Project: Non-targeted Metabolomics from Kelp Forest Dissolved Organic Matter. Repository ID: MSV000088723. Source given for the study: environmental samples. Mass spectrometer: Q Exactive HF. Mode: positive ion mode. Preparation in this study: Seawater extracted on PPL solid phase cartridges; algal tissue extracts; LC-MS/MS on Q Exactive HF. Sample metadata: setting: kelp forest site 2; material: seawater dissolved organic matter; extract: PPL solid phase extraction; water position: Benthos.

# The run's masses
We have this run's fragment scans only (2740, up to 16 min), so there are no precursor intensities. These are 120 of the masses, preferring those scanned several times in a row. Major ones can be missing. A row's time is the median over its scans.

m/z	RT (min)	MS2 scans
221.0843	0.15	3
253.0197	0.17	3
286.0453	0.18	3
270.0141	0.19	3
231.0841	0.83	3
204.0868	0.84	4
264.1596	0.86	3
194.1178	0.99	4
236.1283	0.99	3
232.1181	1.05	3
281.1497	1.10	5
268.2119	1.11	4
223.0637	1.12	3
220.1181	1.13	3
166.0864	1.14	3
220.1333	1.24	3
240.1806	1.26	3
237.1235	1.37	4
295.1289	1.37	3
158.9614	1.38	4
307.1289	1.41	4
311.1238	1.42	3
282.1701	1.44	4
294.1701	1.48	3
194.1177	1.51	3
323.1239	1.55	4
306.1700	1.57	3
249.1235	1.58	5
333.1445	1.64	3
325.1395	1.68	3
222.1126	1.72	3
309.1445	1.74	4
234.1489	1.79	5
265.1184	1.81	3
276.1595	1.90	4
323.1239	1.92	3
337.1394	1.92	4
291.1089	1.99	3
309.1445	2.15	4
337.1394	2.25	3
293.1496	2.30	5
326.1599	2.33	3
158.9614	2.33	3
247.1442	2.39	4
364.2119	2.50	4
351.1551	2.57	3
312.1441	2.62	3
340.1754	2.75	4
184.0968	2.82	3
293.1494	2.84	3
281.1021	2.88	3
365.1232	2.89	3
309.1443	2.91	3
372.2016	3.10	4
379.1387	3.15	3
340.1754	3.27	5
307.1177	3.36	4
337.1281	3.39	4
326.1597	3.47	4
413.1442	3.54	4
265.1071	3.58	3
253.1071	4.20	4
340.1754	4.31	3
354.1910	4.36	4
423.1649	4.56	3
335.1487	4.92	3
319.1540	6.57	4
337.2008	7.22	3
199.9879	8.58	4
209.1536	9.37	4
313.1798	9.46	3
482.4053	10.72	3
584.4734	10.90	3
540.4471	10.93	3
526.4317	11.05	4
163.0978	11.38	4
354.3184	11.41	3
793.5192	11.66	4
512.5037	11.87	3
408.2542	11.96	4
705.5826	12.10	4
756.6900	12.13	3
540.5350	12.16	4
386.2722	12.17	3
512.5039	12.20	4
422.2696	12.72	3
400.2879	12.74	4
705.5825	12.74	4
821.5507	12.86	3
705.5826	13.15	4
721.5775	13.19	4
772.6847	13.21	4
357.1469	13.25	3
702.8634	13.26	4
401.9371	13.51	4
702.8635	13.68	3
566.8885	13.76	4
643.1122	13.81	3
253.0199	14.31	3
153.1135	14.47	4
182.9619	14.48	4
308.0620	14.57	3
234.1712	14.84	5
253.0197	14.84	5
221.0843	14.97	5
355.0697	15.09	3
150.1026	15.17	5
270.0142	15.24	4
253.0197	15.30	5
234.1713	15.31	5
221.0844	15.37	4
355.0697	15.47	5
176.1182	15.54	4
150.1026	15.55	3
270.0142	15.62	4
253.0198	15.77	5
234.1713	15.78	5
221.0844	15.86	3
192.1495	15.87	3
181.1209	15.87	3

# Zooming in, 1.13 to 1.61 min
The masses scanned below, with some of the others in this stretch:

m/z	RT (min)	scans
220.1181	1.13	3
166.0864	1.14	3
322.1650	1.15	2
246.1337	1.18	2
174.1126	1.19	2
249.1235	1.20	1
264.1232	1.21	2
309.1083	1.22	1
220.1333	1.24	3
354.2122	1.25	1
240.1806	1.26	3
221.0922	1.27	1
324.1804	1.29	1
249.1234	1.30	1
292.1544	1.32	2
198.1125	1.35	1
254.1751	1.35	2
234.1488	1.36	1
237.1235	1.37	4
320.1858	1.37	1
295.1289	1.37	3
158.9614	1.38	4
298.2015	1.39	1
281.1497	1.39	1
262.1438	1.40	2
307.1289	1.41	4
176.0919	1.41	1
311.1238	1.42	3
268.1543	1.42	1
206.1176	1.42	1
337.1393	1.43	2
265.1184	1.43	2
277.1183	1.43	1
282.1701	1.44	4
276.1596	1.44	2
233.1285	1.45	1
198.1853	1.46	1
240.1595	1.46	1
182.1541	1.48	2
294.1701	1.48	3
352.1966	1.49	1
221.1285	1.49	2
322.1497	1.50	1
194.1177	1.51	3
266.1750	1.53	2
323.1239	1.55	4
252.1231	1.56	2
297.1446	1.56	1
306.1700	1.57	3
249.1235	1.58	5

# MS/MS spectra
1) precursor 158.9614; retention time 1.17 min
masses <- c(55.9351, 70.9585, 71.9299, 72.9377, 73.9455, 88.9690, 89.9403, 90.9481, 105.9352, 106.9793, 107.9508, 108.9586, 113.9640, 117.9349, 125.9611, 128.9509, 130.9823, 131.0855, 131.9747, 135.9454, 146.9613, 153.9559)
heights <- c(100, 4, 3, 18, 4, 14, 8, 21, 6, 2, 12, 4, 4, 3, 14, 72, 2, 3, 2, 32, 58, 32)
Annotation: Likely salt cluster ion.

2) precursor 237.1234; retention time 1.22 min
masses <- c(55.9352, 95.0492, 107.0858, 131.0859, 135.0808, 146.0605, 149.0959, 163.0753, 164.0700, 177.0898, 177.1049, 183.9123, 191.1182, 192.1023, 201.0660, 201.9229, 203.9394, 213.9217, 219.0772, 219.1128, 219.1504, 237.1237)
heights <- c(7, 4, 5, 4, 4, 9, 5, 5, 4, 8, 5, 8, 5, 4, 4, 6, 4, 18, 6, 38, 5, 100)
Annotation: C12H17N2O3+; most likely C12H16N2O3 as [M+H]+. No structure assigned.
Chance of each structure for C12H16N2O3 [M+H]+:
- Cyclobarbital, CCC1(C2=CCCCC2)C(=O)NC(=O)NC1=O 49%
- not listed 51%
Assigned peaks:
- 95.0492: C6H7O+
- 107.0858: C8H11+
- 131.0859: C10H11+
- 135.0808: C9H11O+
- 146.0605: C9H8NO+
- 149.0959: C10H13O+
- 163.0753: C10H11O2+
- 164.0700: C9H10NO2+
- 191.1182: C11H15N2O+
- 192.1023: C11H14NO2+
- 219.1128: C12H15N2O2+
- 237.1237: precursor

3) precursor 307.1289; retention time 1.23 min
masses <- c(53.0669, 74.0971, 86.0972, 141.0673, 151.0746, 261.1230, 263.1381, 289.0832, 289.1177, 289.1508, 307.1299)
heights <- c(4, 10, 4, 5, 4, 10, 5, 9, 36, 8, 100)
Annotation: Best ion formula, uncertain: C15H19N2O5+.

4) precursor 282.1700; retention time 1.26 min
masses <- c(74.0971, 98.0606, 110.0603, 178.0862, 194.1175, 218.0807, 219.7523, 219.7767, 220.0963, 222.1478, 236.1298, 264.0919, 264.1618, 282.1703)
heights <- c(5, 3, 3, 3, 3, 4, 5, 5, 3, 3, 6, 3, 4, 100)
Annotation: C15H24NO4+; most likely C15H23NO4 as [M+H]+. No structure assigned.

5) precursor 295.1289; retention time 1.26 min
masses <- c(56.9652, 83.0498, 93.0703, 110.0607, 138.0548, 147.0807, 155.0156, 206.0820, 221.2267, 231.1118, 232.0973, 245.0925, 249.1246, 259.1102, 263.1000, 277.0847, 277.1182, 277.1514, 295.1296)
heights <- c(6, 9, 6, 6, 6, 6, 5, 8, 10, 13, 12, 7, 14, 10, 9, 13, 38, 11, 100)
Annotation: C14H19N2O5+; most likely C14H18N2O5 as [M+H]+. No structure assigned.
Assigned peaks:
- 83.0498: C5H7O+
- 93.0703: C7H9+
- 110.0607: C6H8NO+
- 138.0548: C7H8NO2+
- 147.0807: C10H11O+
- 206.0820: C11H12NO3+
- 232.0973: C13H14NO3+
- 245.0925: C13H13N2O3+
- 249.1246: C13H17N2O3+
- 277.1182: C14H17N2O4+
- 295.1296: precursor

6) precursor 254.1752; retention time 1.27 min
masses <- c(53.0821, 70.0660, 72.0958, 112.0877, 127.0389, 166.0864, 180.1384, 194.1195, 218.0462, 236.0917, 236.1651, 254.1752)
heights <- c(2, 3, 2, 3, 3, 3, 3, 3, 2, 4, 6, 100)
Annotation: C14H24NO3+; most likely C14H23NO3 as [M+H]+. No structure assigned.
Chance of each structure for C14H23NO3 [M+H]+:
- CCCC(C)N(C)CC(O)c1ccc(O)c(O)c1 16%
- 1-(2,5-dimethoxyphenyl)-2-(propan-2-ylamino)propan-1-ol, COc1ccc(OC)c(C(O)C(C)NC(C)C)c1 3%
- not listed 81%
Assigned peaks:
- 70.0660: C4H8N+
- 127.0389: C6H7O3+
- 166.0864: C9H12NO2+
- 180.1384: C11H18NO+
- 236.1651: C14H22NO2+
- 254.1752: precursor

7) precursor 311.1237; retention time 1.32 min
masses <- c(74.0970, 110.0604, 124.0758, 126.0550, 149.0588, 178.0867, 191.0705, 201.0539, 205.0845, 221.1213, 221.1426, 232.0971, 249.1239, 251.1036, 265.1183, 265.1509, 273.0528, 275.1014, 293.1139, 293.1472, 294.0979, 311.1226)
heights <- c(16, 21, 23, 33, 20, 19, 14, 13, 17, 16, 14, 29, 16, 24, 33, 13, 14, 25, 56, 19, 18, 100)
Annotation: Composition C14H19N2O6+; not identified further.
Assigned peaks:
- 74.0970: C4H12N+
- 110.0604: C6H8NO+
- 124.0758: C7H10NO+
- 126.0550: C6H8NO2+
- 178.0867: C10H12NO2+
- 191.0705: C11H11O3+
- 232.0971: C13H14NO3+
- 249.1239: C13H17N2O3+
- 251.1036: C12H15N2O4+
- 265.1183: C13H17N2O4+
- 293.1139: C14H17N2O5+
- 294.0979: C14H16NO6+
- 311.1226: precursor

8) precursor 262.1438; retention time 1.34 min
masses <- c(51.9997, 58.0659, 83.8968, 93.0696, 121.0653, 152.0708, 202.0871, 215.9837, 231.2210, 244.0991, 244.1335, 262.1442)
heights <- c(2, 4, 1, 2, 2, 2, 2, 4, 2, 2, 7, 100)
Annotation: Composition C15H20NO3+; not identified further.
Chance of each structure for C15H19NO3 [M+H]+:
- O=C(CN1C2CCC1CC(O)C2)c1ccc(O)cc1 9%
- Cc1ccc2c(CN(C)CCO)cc(=O)oc2c1C 4%
- not listed 87%
Assigned peaks:
- 58.0659: C3H8N+
- 93.0696: C7H9+
- 121.0653: C8H9O+
- 152.0708: C8H10NO2+
- 202.0871: C12H12NO2+
- 244.1335: C15H18NO2+
- 262.1442: precursor

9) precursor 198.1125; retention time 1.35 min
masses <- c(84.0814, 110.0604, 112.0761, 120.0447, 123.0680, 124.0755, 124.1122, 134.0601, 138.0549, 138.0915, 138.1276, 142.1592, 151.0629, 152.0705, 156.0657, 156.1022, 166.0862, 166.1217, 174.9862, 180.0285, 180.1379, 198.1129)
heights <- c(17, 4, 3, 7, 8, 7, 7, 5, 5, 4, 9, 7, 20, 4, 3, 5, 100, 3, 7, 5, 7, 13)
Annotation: C10H16NO3+; most likely C10H15NO3 as [M+H]+. No structure assigned.
Assigned peaks:
- 84.0814: C5H10N+
- 110.0604: C6H8NO+
- 120.0447: C7H6NO+
- 124.0755: C7H10NO+
- 124.1122: C8H14N+
- 134.0601: C8H8NO+
- 138.0549: C7H8NO2+
- 151.0629: C8H9NO2+•
- 156.1022: C8H14NO2+
- 166.0862: C9H12NO2+
- 198.1129: precursor

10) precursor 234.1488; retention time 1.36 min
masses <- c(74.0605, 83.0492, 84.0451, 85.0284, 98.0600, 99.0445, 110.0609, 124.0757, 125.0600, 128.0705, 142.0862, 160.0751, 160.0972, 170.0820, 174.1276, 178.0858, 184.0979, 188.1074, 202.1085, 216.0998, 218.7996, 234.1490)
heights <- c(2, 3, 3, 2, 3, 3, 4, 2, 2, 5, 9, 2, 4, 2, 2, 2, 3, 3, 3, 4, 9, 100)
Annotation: Composition C14H20NO2+; not identified further.
Assigned peaks:
- 74.0605: C3H8NO+
- 83.0492: C5H7O+
- 84.0451: C4H6NO+
- 85.0284: C4H5O2+
- 98.0600: C5H8NO+
- 99.0445: C5H7O2+
- 110.0609: C6H8NO+
- 124.0757: C7H10NO+
- 125.0600: C7H9O2+
- 128.0705: C6H10NO2+
- 142.0862: C7H12NO2+
- 160.0751: C10H10NO+
- 174.1276: C12H16N+
- 178.0858: C10H12NO2+
- 188.1074: C12H14NO+
- 234.1490: precursor

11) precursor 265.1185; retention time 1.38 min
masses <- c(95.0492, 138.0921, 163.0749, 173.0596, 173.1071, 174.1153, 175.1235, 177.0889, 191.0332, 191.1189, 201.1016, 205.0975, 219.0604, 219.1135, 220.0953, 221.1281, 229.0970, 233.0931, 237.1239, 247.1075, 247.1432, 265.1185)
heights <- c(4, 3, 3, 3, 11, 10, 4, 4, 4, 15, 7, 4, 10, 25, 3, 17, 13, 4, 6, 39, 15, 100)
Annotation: Composition C13H17N2O4+; not identified further.
Assigned peaks:
- 95.0492: C6H7O+
- 138.0921: C8H12NO+
- 163.0749: C10H11O2+
- 173.0596: C11H9O2+
- 173.1071: C11H13N2+
- 174.1153: C11H14N2+•
- 175.1235: C11H15N2+
- 191.1189: C11H15N2O+
- 205.0975: C11H13N2O2+
- 219.1135: C12H15N2O2+
- 221.1281: C12H17N2O2+
- 229.0970: C13H13N2O2+
- 233.0931: C12H13N2O3+
- 237.1239: C12H17N2O3+
- 247.1075: C13H15N2O3+
- 265.1185: precursor

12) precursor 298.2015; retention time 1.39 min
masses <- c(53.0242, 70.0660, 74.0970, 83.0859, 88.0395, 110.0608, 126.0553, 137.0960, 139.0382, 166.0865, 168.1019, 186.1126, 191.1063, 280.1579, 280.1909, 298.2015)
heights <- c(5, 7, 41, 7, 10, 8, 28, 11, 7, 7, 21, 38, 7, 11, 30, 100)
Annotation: Composition C16H28NO4+; not identified further.
Assigned peaks:
- 70.0660: C4H8N+
- 74.0970: C4H12N+
- 83.0859: C6H11+
- 88.0395: C3H6NO2+
- 110.0608: C6H8NO+
- 126.0553: C6H8NO2+
- 137.0960: C9H13O+
- 166.0865: C9H12NO2+
- 168.1019: C9H14NO2+
- 186.1126: C9H16NO3+
- 280.1909: C16H26NO3+
- 298.2015: precursor

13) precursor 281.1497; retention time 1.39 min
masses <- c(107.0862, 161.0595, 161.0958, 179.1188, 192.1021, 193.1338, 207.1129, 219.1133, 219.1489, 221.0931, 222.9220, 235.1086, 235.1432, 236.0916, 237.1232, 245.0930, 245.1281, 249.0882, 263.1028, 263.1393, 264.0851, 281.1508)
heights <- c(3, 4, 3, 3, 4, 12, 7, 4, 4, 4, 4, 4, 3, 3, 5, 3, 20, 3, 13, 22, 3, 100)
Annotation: Composition C14H21N2O4+; not identified further.
Assigned peaks:
- 107.0862: C8H11+
- 161.0595: C10H9O2+
- 161.0958: C11H13O+
- 179.1188: C10H15N2O+
- 192.1021: C11H14NO2+
- 193.1338: C11H17N2O+
- 207.1129: C11H15N2O2+
- 219.1133: C12H15N2O2+
- 219.1489: C13H19N2O+
- 221.0931: C11H13N2O3+
- 235.1086: C12H15N2O3+
- 236.0916: C12H14NO4+
- 237.1232: C12H17N2O3+
- 245.1281: C14H17N2O2+
- 263.1393: C14H19N2O3+
- 281.1508: precursor

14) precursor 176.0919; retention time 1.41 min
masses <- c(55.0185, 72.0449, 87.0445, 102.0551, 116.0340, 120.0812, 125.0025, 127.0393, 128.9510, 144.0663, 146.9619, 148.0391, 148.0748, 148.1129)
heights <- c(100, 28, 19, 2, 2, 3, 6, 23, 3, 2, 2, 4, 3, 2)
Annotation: Composition C7H14NO4+; not identified further.
Assigned peaks:
- 55.0185: C3H3O+
- 72.0449: C3H6NO+
- 87.0445: C4H7O2+
- 127.0393: C6H7O3+

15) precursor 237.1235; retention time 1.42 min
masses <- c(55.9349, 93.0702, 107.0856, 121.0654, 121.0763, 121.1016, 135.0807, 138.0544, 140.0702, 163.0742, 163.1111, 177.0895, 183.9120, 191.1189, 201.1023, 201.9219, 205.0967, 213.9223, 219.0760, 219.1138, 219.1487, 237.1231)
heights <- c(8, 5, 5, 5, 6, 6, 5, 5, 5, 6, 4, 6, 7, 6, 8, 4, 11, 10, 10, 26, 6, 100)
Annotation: Composition C12H17N2O3+; not identified further.
Assigned peaks:
- 93.0702: C7H9+
- 107.0856: C8H11+
- 121.0654: C8H9O+
- 121.0763: C7H9N2+
- 121.1016: C9H13+
- 135.0807: C9H11O+
- 138.0544: C7H8NO2+
- 140.0702: C7H10NO2+
- 191.1189: C11H15N2O+
- 201.1023: C12H13N2O+
- 205.0967: C11H13N2O2+
- 219.1138: C12H15N2O2+
- 237.1231: precursor

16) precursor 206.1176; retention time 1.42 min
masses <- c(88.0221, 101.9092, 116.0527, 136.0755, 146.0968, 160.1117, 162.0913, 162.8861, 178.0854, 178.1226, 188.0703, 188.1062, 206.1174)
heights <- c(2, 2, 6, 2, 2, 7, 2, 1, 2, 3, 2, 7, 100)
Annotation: Composition C12H16NO2+; not identified further.

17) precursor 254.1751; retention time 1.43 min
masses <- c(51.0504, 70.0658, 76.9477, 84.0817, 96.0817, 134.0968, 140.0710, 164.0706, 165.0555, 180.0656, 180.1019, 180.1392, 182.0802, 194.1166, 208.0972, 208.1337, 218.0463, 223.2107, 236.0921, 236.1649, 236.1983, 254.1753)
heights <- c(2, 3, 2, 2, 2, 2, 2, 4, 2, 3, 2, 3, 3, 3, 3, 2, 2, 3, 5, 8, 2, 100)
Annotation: Best ion formula, uncertain: C14H24NO3+.

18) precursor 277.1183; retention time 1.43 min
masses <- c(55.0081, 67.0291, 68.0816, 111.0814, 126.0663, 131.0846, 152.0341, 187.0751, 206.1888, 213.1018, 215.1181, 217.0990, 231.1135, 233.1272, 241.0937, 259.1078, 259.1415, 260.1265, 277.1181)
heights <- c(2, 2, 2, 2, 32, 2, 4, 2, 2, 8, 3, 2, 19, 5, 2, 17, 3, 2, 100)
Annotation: Appears at about the same time as scan 5, and together they fit one molecule, C14H18N2O5, as [M+H]+ there and [M+H-H2O]+ here. That would make the ion C14H17N2O4+.
Assigned peaks:
- 67.0291: C3H3N2+
- 111.0814: C7H11O+
- 152.0341: C7H6NO3+
- 187.0751: C12H11O2+
- 213.1018: C13H13N2O+
- 215.1181: C13H15N2O+
- 231.1135: C13H15N2O2+
- 259.1078: C14H15N2O3+
- 277.1181: precursor

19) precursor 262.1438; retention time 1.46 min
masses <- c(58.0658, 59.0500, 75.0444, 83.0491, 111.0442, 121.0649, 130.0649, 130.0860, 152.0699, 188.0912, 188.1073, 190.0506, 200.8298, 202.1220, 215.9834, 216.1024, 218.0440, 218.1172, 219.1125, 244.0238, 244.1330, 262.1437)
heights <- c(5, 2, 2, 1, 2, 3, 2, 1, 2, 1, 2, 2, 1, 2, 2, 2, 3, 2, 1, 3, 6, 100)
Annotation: Composition C15H20NO3+; not identified further.
Chance of each structure for C15H19NO3 [M+H]+:
- CCN(CCO)Cc1cc(=O)oc2ccc(C)cc12 14%
- Cc1cc(C)c2oc(=O)cc(CN(C)CCO)c2c1 12%
- Cc1cc2oc(=O)cc(CN(C)CCO)c2cc1C 5%
- not listed 69%
Assigned peaks:
- 58.0658: C3H8N+
- 59.0500: C3H7O+
- 75.0444: C3H7O2+
- 83.0491: C5H7O+
- 111.0442: C6H7O2+
- 121.0649: C8H9O+
- 130.0649: C9H8N+
- 130.0860: C6H12NO2+
- 188.1073: C12H14NO+
- 190.0506: C10H8NO3+
- 216.1024: C13H14NO2+
- 218.1172: C13H16NO2+
- 244.1330: C15H18NO2+
- 262.1437: precursor

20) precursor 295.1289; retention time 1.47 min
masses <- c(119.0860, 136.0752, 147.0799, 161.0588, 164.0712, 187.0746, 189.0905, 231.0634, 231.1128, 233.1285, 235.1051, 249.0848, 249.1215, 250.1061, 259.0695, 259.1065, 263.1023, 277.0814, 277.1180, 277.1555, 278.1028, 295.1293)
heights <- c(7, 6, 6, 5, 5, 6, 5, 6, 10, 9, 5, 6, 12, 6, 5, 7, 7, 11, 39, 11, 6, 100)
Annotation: Composition C14H19N2O5+; not identified further.
Assigned peaks:
- 119.0860: C9H11+
- 136.0752: C8H10NO+
- 147.0799: C10H11O+
- 164.0712: C9H10NO2+
- 189.0905: C12H13O2+
- 231.1128: C13H15N2O2+
- 233.1285: C13H17N2O2+
- 277.1180: C14H17N2O4+
- 278.1028: C14H16NO5+
- 295.1293: precursor

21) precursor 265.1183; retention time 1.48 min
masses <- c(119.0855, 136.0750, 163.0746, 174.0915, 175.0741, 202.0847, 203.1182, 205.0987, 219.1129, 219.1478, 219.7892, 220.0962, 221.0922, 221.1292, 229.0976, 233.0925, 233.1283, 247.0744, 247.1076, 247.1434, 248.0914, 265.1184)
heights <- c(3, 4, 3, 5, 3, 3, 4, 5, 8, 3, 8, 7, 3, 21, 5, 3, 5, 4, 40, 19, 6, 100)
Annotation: Composition C13H17N2O4+; not identified further.
Assigned peaks:
- 119.0855: C9H11+
- 174.0915: C11H12NO+
- 203.1182: C12H15N2O+
- 219.1129: C12H15N2O2+
- 221.0922: C11H13N2O3+
- 221.1292: C12H17N2O2+
- 229.0976: C13H13N2O2+
- 233.0925: C12H13N2O3+
- 247.1076: C13H15N2O3+
- 248.0914: C13H14NO4+
- 265.1184: precursor

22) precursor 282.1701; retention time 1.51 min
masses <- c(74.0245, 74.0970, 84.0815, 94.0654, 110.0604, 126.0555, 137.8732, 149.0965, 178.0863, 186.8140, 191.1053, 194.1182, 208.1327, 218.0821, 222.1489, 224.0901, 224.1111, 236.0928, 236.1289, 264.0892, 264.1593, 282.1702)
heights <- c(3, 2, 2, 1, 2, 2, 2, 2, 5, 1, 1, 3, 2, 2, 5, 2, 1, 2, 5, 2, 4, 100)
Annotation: Composition C15H24NO4+; not identified further.
Assigned peaks:
- 74.0245: C2H4NO2+
- 74.0970: C4H12N+
- 84.0815: C5H10N+
- 94.0654: C6H8N+
- 110.0604: C6H8NO+
- 126.0555: C6H8NO2+
- 149.0965: C10H13O+
- 178.0863: C10H12NO2+
- 194.1182: C11H16NO2+
- 222.1489: C13H20NO2+
- 236.1289: C13H18NO3+
- 264.1593: C15H22NO3+
- 282.1702: precursor

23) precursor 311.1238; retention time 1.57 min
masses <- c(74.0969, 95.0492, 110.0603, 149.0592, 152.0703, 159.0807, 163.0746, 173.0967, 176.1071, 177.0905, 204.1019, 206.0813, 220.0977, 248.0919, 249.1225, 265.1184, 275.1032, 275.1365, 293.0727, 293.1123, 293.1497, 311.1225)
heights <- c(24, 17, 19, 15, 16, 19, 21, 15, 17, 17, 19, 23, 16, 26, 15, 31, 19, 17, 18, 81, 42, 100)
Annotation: Precursor loses 2 H2O to 275.1032, CH2O2 to 265.1184. Small ions: 110.0603 C6H8NO+, 95.0492 C6H7O+, 74.0969 C4H12N+. No formula scored well. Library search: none.

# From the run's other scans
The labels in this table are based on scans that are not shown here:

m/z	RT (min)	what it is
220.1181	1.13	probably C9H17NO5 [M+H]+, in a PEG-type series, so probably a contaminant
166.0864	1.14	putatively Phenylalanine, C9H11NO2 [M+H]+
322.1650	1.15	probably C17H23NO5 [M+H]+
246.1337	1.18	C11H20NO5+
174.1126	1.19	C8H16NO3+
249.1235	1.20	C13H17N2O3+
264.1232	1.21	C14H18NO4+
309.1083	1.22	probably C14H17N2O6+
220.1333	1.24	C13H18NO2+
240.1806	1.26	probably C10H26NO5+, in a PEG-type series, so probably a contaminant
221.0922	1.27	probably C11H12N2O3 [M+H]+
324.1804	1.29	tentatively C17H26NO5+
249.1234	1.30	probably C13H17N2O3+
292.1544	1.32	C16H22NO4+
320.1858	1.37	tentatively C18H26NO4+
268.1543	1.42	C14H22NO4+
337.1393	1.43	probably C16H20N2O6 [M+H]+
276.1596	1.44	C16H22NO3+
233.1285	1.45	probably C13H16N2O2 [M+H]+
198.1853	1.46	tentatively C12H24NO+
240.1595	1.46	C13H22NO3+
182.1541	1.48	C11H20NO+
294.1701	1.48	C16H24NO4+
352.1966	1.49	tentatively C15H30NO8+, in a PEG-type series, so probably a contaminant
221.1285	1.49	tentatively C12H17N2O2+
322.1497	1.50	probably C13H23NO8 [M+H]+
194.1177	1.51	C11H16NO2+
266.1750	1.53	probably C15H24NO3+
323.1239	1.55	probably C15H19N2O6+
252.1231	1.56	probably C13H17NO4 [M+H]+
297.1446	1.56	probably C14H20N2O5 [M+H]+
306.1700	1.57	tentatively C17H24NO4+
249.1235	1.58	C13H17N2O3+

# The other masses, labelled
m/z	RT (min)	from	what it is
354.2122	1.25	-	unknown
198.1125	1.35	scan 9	probably C10H15NO3 [M+H]+
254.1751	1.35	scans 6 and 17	probably C14H23NO3 [M+H]+
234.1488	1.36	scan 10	C14H20NO2+
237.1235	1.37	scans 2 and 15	probably C12H16N2O3 [M+H]+
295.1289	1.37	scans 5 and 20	probably C14H18N2O5 [M+H]+
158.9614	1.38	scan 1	probably a salt cluster ion
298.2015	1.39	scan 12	C16H28NO4+
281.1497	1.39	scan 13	C14H21N2O4+
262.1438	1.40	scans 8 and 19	C15H20NO3+
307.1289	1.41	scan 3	tentatively C15H19N2O5+
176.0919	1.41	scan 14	C7H14NO4+, in a PEG-type series, so probably a contaminant
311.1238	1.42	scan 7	C14H19N2O6+
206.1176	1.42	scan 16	probably C12H16NO2+
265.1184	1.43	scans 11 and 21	C13H17N2O4+
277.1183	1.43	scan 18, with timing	probably [M+H-H2O]+ of the molecule that gives 295.1289 (C14H18N2O5)
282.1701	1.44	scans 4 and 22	probably C15H23NO4 [M+H]+

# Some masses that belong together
- At 1.37 min, 2 masses probably come from one molecule, C14H18N2O5: 295.1289 [M+H]+ and 277.1183 [M+H-H2O]+.